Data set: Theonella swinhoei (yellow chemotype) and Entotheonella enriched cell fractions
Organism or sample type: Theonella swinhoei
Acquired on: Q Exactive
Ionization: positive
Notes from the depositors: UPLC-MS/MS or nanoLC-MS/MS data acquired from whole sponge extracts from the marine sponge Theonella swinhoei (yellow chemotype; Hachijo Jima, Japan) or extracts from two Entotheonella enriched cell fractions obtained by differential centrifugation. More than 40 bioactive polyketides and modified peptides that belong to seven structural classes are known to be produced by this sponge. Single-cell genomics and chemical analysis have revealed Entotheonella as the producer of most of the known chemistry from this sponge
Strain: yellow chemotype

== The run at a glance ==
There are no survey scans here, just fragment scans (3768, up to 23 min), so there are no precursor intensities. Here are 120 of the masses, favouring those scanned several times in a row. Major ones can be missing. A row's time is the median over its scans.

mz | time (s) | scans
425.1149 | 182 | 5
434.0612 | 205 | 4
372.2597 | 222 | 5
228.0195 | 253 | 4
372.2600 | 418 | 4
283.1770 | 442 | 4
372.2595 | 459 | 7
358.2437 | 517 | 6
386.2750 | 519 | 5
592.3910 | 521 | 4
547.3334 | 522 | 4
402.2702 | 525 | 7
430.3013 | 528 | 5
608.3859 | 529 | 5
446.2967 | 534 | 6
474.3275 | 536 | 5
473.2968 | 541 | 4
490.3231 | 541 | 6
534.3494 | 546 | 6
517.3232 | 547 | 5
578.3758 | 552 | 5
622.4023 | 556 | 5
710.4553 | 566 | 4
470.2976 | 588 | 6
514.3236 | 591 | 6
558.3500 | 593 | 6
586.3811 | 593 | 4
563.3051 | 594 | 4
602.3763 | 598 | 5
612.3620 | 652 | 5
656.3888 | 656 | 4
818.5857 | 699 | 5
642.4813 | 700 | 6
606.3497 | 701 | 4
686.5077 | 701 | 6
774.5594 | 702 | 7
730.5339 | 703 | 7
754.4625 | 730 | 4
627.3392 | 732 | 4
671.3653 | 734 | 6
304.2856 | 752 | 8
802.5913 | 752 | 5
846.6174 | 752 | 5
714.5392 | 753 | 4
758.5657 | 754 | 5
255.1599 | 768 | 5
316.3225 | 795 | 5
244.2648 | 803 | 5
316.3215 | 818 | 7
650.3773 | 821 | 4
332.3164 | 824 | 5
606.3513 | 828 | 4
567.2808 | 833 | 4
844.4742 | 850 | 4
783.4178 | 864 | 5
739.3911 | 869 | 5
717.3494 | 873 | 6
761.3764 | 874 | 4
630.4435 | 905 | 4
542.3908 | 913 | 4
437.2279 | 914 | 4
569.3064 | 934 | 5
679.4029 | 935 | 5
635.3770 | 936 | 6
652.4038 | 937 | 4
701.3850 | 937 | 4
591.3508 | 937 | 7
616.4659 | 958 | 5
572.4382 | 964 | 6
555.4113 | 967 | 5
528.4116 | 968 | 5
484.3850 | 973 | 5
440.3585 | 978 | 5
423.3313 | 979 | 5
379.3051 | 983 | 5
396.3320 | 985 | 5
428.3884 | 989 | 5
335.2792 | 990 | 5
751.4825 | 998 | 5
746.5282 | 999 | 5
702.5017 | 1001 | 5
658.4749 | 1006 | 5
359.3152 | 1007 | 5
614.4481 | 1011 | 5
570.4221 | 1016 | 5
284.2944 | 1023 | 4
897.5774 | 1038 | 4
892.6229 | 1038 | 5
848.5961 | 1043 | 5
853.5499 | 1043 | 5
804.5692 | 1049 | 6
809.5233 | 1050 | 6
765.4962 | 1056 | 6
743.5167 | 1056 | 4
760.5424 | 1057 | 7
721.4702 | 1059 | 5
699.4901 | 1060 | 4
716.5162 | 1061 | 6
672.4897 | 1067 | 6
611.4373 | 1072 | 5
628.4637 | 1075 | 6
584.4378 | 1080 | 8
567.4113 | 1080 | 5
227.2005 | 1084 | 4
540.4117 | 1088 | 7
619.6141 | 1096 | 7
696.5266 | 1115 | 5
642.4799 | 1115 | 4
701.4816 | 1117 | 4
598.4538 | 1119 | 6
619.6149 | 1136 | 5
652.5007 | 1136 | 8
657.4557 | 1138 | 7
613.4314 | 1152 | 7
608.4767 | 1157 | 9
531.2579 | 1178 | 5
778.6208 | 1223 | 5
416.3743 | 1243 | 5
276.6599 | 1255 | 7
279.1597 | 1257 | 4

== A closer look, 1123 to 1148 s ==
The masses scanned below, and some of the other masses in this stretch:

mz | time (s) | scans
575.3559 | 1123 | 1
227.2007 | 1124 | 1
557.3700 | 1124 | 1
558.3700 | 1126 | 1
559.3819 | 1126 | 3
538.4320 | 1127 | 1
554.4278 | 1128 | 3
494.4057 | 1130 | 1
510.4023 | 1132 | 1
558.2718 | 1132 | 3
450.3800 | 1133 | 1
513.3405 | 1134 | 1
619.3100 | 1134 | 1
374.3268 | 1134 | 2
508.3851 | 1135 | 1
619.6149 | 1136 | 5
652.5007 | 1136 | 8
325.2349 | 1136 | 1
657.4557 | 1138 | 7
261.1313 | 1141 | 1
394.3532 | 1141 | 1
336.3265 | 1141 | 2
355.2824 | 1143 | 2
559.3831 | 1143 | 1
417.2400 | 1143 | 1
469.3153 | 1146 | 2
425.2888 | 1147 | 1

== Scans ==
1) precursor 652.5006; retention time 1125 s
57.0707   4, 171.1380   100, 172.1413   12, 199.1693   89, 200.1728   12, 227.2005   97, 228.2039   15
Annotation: [M+NH4]+ of C34H66O10; a weak lead is CCCCCCCCCCCC(=O)OCCOCCOCCOCCOCCOCCOCCOC(=O)CCCCCCC or something close to it.
Peak assignments: 227.2005: C14H27O2+; 199.1693: C12H23O2+; 171.1380: C10H19O2+; 57.0707: C4H9+

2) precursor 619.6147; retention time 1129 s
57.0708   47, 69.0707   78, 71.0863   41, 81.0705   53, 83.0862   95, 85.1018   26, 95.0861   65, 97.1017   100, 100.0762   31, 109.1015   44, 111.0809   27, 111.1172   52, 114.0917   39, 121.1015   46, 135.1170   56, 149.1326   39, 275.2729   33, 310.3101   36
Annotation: Composition C40H79N2O2+; not identified further.
Peak assignments: 310.3101: C20H40NO+; 275.2729: C20H35+; 149.1326: C11H17+; 135.1170: C10H15+; 121.1015: C9H13+; 114.0917: C6H12NO+; 111.1172: C8H15+; 111.0809: C7H11O+; 109.1015: C8H13+; 100.0762: C5H10NO+; 97.1017: C7H13+; 95.0861: C7H11+; 85.1018: C6H13+; 83.0862: C6H11+; 81.0705: C6H9+; 71.0863: C5H11+; 69.0707: C5H9+; 57.0708: C4H9+

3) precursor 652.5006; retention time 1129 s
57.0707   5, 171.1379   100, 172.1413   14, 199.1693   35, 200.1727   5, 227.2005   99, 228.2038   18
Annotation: [M+NH4]+ of C34H66O10; a weak lead is CCCCCCCCCCCC(=O)OCCOCCOCCOCCOCCOCCOCCOC(=O)CCCCCCC or something close to it.
Peak assignments: 227.2005: C14H27O2+; 199.1693: C12H23O2+; 171.1379: C10H19O2+; 57.0707: C4H9+

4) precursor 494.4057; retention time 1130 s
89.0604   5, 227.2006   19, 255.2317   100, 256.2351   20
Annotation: Tentative composition C26H56NO7+. The call may need more than this one scan.
Structure candidates for C26H52O7 [M+NH4]+, most likely first: CCCCCCCCCCCCCCCCOCCOCCOCCOCCOCC(=O)O (10%); other (90%)
Peak assignments: 255.2317: C16H31O2+; 227.2006: C14H27O2+

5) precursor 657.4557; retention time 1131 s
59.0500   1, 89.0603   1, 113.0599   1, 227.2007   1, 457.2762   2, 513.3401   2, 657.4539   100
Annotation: Elutes with scan 1, and the two masses fit one molecule, C34H66O10, as [M+NH4]+ there and [M+Na]+ here. So this ion is probably C34H66NaO10+.
Peak assignments: 657.4539: precursor; 513.3401: C26H50NaO8+; 227.2007: C14H27O2+; 113.0599: C6H9O2+; 59.0500: C3H7O+

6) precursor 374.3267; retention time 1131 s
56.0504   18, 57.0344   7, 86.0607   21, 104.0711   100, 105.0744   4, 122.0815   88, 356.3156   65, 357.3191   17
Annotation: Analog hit: Thr-C17:0 | CCCCCCCCCCCCCCCCC(=O)NC(C(=O)O)C(C)O | [M+H]+ | delta +2.0157 | +H2. Ion C21H44NO4+, neutral C21H43NO4. Reads as two more hydrogens (a reduced form). The link is tentative.
Peak assignments: 356.3156: C21H42NO3+ loss of H2O; 122.0815: C4H12NO3+; 104.0711: C4H10NO2+; 86.0607: C4H8NO+

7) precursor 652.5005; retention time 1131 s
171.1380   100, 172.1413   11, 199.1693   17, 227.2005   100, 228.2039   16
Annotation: [M+NH4]+ of C34H66O10; a weak lead is CCCCCCCCCCCC(=O)OCCOCCOCCOCCOCCOCCOCCOC(=O)CCCCCCC or something close to it.
Peak assignments: 227.2005: C14H27O2+; 199.1693: C12H23O2+; 171.1380: C10H19O2+

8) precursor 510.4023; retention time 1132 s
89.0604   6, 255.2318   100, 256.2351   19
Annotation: [M+NH4]+ of C26H52O8; a weak lead is CCCCCCCCCCCCCC(=O)OCCOCCOCCOCCOCCOCCO or something close to it. Likely class: Fatty Acyls.
Peak assignments: 255.2318: C16H31O2+; 89.0604: C4H9O2+

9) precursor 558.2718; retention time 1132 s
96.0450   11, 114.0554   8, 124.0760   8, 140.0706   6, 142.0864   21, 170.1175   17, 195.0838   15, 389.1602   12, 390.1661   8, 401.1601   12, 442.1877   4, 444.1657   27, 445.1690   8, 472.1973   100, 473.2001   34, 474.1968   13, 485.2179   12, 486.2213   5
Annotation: Low-mass fragments fit 114.0554 C5H8NO2+, 96.0450 C5H6NO+.

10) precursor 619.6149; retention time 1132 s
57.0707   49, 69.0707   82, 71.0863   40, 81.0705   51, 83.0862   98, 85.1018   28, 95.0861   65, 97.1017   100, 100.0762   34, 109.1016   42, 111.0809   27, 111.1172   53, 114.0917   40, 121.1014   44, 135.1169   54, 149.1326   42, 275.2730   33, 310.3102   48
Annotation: Composition C40H79N2O2+; not identified further.
Peak assignments: 310.3102: C20H40NO+; 275.2730: C20H35+; 149.1326: C11H17+; 135.1169: C10H15+; 121.1014: C9H13+; 114.0917: C6H12NO+; 111.1172: C8H15+; 111.0809: C7H11O+; 109.1016: C8H13+; 100.0762: C5H10NO+; 97.1017: C7H13+; 95.0861: C7H11+; 85.1018: C6H13+; 83.0862: C6H11+; 81.0705: C6H9+; 71.0863: C5H11+; 69.0707: C5H9+; 57.0707: C4H9+

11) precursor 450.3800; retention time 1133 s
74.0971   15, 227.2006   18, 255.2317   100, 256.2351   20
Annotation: Tentative composition C24H52NO6+. Much of the strong signal is not assigned to this ion.

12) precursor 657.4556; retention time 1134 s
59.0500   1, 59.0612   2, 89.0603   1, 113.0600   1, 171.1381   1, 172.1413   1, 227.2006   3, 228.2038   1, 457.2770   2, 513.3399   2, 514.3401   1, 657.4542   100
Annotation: Comes out with scan 1, and together they fit one molecule, C34H66O10, as [M+NH4]+ there and [M+Na]+ here. So this ion is probably C34H66NaO10+.
Peak assignments: 657.4542: precursor; 513.3399: C26H50NaO8+; 457.2770: C22H42NaO8+; 227.2006: C14H27O2+; 171.1381: C10H19O2+; 113.0600: C6H9O2+; 59.0500: C3H7O+

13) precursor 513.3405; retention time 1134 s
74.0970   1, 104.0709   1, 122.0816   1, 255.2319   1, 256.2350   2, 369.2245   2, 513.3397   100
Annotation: Composition C26H50NaO8+; not identified further. This ion alone may not settle the call.

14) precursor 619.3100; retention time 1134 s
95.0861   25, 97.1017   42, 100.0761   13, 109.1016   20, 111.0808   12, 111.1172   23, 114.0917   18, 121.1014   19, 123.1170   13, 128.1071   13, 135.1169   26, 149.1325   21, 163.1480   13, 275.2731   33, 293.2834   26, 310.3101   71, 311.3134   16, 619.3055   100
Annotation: Low-mass fragments fit 163.1480 C12H19+, 149.1325 C11H17+, 135.1169 C10H15+, 123.1170 C9H15+, 121.1014 C9H13+, 111.1172 C8H15+, 109.1016 C8H13+, 100.0761 C5H10NO+, 97.1017 C7H13+, 95.0861 C7H11+.

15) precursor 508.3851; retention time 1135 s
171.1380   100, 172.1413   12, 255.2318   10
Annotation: Likely formula C26H50O8 ([M+NH4]+, ion C26H54NO8+).
Structure candidates for C26H50O8 [M+NH4]+, most likely first: CCCCC(CC)C(=O)OCCOCCOCCOCCOCCOC(=O)C(CC)CCCC (46%); CCCCCCCC(=O)OCCOCCOCCOCCOCCOC(=O)C(CC)CCCC (3%); other (51%)
Peak assignments: 255.2318: C16H31O2+; 171.1380: C10H19O2+

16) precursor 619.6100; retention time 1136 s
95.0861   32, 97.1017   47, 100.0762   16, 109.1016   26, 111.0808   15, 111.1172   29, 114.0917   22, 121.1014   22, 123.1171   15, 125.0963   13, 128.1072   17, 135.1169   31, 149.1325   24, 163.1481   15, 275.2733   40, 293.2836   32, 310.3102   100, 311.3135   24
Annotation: Composition C40H79N2O2+; not identified further.
Peak assignments: 310.3102: C20H40NO+; 293.2836: C20H37O+; 275.2733: C20H35+; 163.1481: C12H19+; 149.1325: C11H17+; 135.1169: C10H15+; 128.1072: C7H14NO+; 125.0963: C8H13O+; 123.1171: C9H15+; 121.1014: C9H13+; 114.0917: C6H12NO+; 111.1172: C8H15+; 111.0808: C7H11O+; 109.1016: C8H13+; 100.0762: C5H10NO+; 97.1017: C7H13+; 95.0861: C7H11+

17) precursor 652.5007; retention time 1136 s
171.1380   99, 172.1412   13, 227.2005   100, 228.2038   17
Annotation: [M+NH4]+ of C34H66O10; a weak lead is CCCCCCCCCCCC(=O)OCCOCCOCCOCCOCCOCCOCCOC(=O)CCCCCCC or something close to it.
Peak assignments: 227.2005: C14H27O2+; 171.1380: C10H19O2+

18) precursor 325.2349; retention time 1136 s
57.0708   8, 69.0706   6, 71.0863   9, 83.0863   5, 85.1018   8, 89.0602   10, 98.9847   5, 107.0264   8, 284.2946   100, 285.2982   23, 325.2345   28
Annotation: Low-mass fragments fit 89.0602 C4H9O2+, 85.1018 C6H13+, 83.0863 C6H11+, 71.0863 C5H11+, 69.0706 C5H9+, 57.0708 C4H9+.

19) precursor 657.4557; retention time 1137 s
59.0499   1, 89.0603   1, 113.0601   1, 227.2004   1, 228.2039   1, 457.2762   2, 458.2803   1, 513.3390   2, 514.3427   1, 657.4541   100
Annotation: Elutes with scan 1, and together they fit one molecule, C34H66O10, as [M+NH4]+ there and [M+Na]+ here. So this ion is probably C34H66NaO10+.
Peak assignments: 657.4541: precursor; 513.3390: C26H50NaO8+; 227.2004: C14H27O2+; 113.0601: C6H9O2+; 59.0499: C3H7O+

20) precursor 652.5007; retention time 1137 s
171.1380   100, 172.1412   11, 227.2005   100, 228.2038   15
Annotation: [M+NH4]+ of C34H66O10; a weak lead is CCCCCCCCCCCC(=O)OCCOCCOCCOCCOCCOCCOCCOC(=O)CCCCCCC or something close to it.
Peak assignments: 227.2005: C14H27O2+; 171.1380: C10H19O2+

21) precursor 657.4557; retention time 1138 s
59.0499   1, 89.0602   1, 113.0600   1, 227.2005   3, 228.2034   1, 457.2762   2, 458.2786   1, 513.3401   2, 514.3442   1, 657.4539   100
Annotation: This mass peaks at the same time as that of scan 1, and the two masses fit one molecule, C34H66O10, as [M+NH4]+ there and [M+Na]+ here. That would make the ion C34H66NaO10+.
Peak assignments: 657.4539: precursor; 513.3401: C26H50NaO8+; 227.2005: C14H27O2+; 113.0600: C6H9O2+; 59.0499: C3H7O+

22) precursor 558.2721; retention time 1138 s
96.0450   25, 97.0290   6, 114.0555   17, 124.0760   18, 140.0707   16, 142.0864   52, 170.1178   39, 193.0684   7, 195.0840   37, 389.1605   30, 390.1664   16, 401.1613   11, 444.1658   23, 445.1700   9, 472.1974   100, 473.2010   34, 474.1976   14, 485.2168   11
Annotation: Low-mass fragments fit 114.0555 C5H8NO2+, 97.0290 C5H5O2+, 96.0450 C5H6NO+.

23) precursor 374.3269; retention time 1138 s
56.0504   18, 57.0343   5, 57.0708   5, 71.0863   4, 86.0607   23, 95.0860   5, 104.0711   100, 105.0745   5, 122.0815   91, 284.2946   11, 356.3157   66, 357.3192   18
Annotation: Level 3: related to the [M+H]+ ion of Thr-C17:0, CCCCCCCCCCCCCCCCC(=O)NC(C(=O)O)C(C)O, with +H2 (+2.0157 Da). So [M+H]+ of C21H43NO4. Treat the relationship as a lead only.
Peak assignments: 356.3157: C21H42NO3+ loss of H2O; 122.0815: C4H12NO3+; 104.0711: C4H10NO2+; 95.0860: C7H11+; 86.0607: C4H8NO+

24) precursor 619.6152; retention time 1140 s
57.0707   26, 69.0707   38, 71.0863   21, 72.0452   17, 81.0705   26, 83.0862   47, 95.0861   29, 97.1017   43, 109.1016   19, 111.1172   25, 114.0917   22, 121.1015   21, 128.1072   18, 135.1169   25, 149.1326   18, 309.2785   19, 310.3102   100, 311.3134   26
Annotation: Composition C40H79N2O2+; not identified further.
Peak assignments: 310.3102: C20H40NO+; 309.2785: C20H37O2+; 149.1326: C11H17+; 135.1169: C10H15+; 128.1072: C7H14NO+; 121.1015: C9H13+; 114.0917: C6H12NO+; 111.1172: C8H15+; 109.1016: C8H13+; 97.1017: C7H13+; 95.0861: C7H11+; 83.0862: C6H11+; 81.0705: C6H9+; 72.0452: C3H6NO+; 71.0863: C5H11+; 69.0707: C5H9+; 57.0707: C4H9+

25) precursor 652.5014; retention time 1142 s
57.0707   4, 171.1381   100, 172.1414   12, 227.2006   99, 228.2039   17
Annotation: [M+NH4]+ of C34H66O10; a weak lead is CCCCCCCCCCCC(=O)OCCOCCOCCOCCOCCOCCOCCOC(=O)CCCCCCC or something close to it.
Peak assignments: 227.2006: C14H27O2+; 171.1381: C10H19O2+; 57.0707: C4H9+

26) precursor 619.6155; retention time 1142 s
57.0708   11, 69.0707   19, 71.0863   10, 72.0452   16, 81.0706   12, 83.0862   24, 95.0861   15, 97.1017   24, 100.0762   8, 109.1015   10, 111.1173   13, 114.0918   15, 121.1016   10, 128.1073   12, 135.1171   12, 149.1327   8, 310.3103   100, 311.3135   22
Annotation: Tentative composition C40H79N2O2+.
Peak assignments: 310.3103: C20H40NO+; 149.1327: C11H17+; 135.1171: C10H15+; 128.1073: C7H14NO+; 121.1016: C9H13+; 114.0918: C6H12NO+; 111.1173: C8H15+; 109.1015: C8H13+; 100.0762: C5H10NO+; 97.1017: C7H13+; 95.0861: C7H11+; 83.0862: C6H11+; 81.0706: C6H9+; 72.0452: C3H6NO+; 71.0863: C5H11+; 69.0707: C5H9+; 57.0708: C4H9+

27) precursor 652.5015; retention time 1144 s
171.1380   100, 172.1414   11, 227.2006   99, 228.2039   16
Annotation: [M+NH4]+ of C34H66O10; a weak lead is CCCCCCCCCCCC(=O)OCCOCCOCCOCCOCCOCCOCCOC(=O)CCCCCCC or something close to it.
Peak assignments: 227.2006: C14H27O2+; 171.1380: C10H19O2+

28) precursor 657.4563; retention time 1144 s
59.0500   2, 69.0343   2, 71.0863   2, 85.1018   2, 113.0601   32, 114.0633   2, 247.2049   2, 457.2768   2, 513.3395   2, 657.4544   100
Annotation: This mass peaks at the same time as that of scan 1, and together they fit one molecule, C34H66O10, as [M+NH4]+ there and [M+Na]+ here. The ion is then C34H66NaO10+.
Peak assignments: 657.4544: precursor; 513.3395: C26H50NaO8+; 457.2768: C22H42NaO8+; 247.2049: C15H28NaO+; 113.0601: C6H9O2+; 85.1018: C6H13+; 71.0863: C5H11+; 69.0343: C4H5O+; 59.0500: C3H7O+

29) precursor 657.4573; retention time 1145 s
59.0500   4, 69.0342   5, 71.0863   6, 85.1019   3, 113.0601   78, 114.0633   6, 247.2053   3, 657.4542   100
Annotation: This mass peaks at the same time as that of scan 1, and together they fit one molecule, C34H66O10, as [M+NH4]+ there and [M+Na]+ here. The ion is then C34H66NaO10+.
Peak assignments: 657.4542: precursor; 113.0601: C6H9O2+; 85.1019: C6H13+; 71.0863: C5H11+; 69.0342: C4H5O+; 59.0500: C3H7O+

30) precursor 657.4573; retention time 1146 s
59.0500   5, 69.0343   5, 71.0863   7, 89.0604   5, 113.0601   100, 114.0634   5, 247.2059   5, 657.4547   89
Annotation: This mass peaks at the same time as that of scan 1, and together they fit one molecule, C34H66O10, as [M+NH4]+ there and [M+Na]+ here. So this ion is probably C34H66NaO10+.
Peak assignments: 657.4547: precursor; 247.2059: C17H27O+; 113.0601: C6H9O2+; 71.0863: C5H11+; 69.0343: C4H5O+; 59.0500: C3H7O+

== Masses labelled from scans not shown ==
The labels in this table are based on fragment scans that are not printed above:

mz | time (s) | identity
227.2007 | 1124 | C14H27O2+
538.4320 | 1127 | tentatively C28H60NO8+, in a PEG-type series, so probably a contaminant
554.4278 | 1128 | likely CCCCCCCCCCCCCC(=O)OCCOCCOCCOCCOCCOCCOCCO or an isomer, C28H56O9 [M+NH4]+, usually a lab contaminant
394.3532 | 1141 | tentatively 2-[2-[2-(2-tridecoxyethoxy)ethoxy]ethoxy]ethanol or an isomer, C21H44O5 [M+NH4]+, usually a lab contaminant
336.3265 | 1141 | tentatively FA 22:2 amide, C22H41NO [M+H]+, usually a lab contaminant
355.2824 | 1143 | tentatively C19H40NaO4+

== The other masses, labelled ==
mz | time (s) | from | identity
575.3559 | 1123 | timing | probably [M+K]+ of the molecule that gives 554.4278 (likely CCCCCCCCCCCCCC(=O)OCCOCCOCCOCCOCCOCCOCCO or an isomer), usually a lab contaminant
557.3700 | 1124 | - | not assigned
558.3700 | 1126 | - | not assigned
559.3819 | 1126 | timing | probably [M+Na]+ of the molecule that gives 554.4278 (likely CCCCCCCCCCCCCC(=O)OCCOCCOCCOCCOCCOCCOCCO or an isomer), usually a lab contaminant
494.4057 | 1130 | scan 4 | tentatively C26H56NO7+, in a PEG-type series, so probably a contaminant
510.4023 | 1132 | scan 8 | tentatively CCCCCCCCCCCCCC(=O)OCCOCCOCCOCCOCCOCCO or an isomer, C26H52O8 [M+NH4]+, usually a lab contaminant
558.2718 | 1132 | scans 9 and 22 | not assigned
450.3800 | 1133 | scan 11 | tentatively C24H52NO6+ (the spectrum may be mixed), in a PEG-type series, so probably a contaminant
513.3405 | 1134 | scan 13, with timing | probably [M+Na]+ of the molecule that gives 508.3851 (C26H50O8)
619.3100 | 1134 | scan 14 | not assigned
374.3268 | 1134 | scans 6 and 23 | probably C21H43NO4 [M+H]+
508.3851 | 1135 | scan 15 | probably C26H50O8 [M+NH4]+
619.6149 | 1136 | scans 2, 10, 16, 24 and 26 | C40H79N2O2+
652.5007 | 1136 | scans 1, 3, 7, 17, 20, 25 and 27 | tentatively CCCCCCCCCCCC(=O)OCCOCCOCCOCCOCCOCCOCCOC(=O)CCCCCCC or an isomer, C34H66O10 [M+NH4]+, usually a lab contaminant
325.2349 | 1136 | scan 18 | not assigned
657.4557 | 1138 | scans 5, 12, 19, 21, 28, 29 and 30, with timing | probably [M+Na]+ of the molecule that gives 652.5007 (C34H66O10), usually a lab contaminant
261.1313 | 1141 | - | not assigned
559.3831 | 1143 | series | likely a PEG-type polymer or detergent, in a series with steps of C2H4O
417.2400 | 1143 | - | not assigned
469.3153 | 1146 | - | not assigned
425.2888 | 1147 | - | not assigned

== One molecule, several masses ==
- At 1128 s, 3 masses probably come from one molecule, likely CCCCCCCCCCCCCC(=O)OCCOCCOCCOCCOCCOCCOCCO or an isomer (C28H56O9), usually a lab contaminant: 554.4278 [M+NH4]+, 559.3819 [M+Na]+ and 575.3559 [M+K]+.
- At 1135 s, 2 masses probably come from one molecule, C26H50O8: 508.3851 [M+NH4]+ and 513.3405 [M+Na]+.
- At 1136 s, 2 masses probably come from one molecule, tentatively CCCCCCCCCCCC(=O)OCCOCCOCCOCCOCCOCCOCCOC(=O)CCCCCCC or an isomer (C34H66O10), usually a lab contaminant: 652.5007 [M+NH4]+ and 657.4557 [M+Na]+.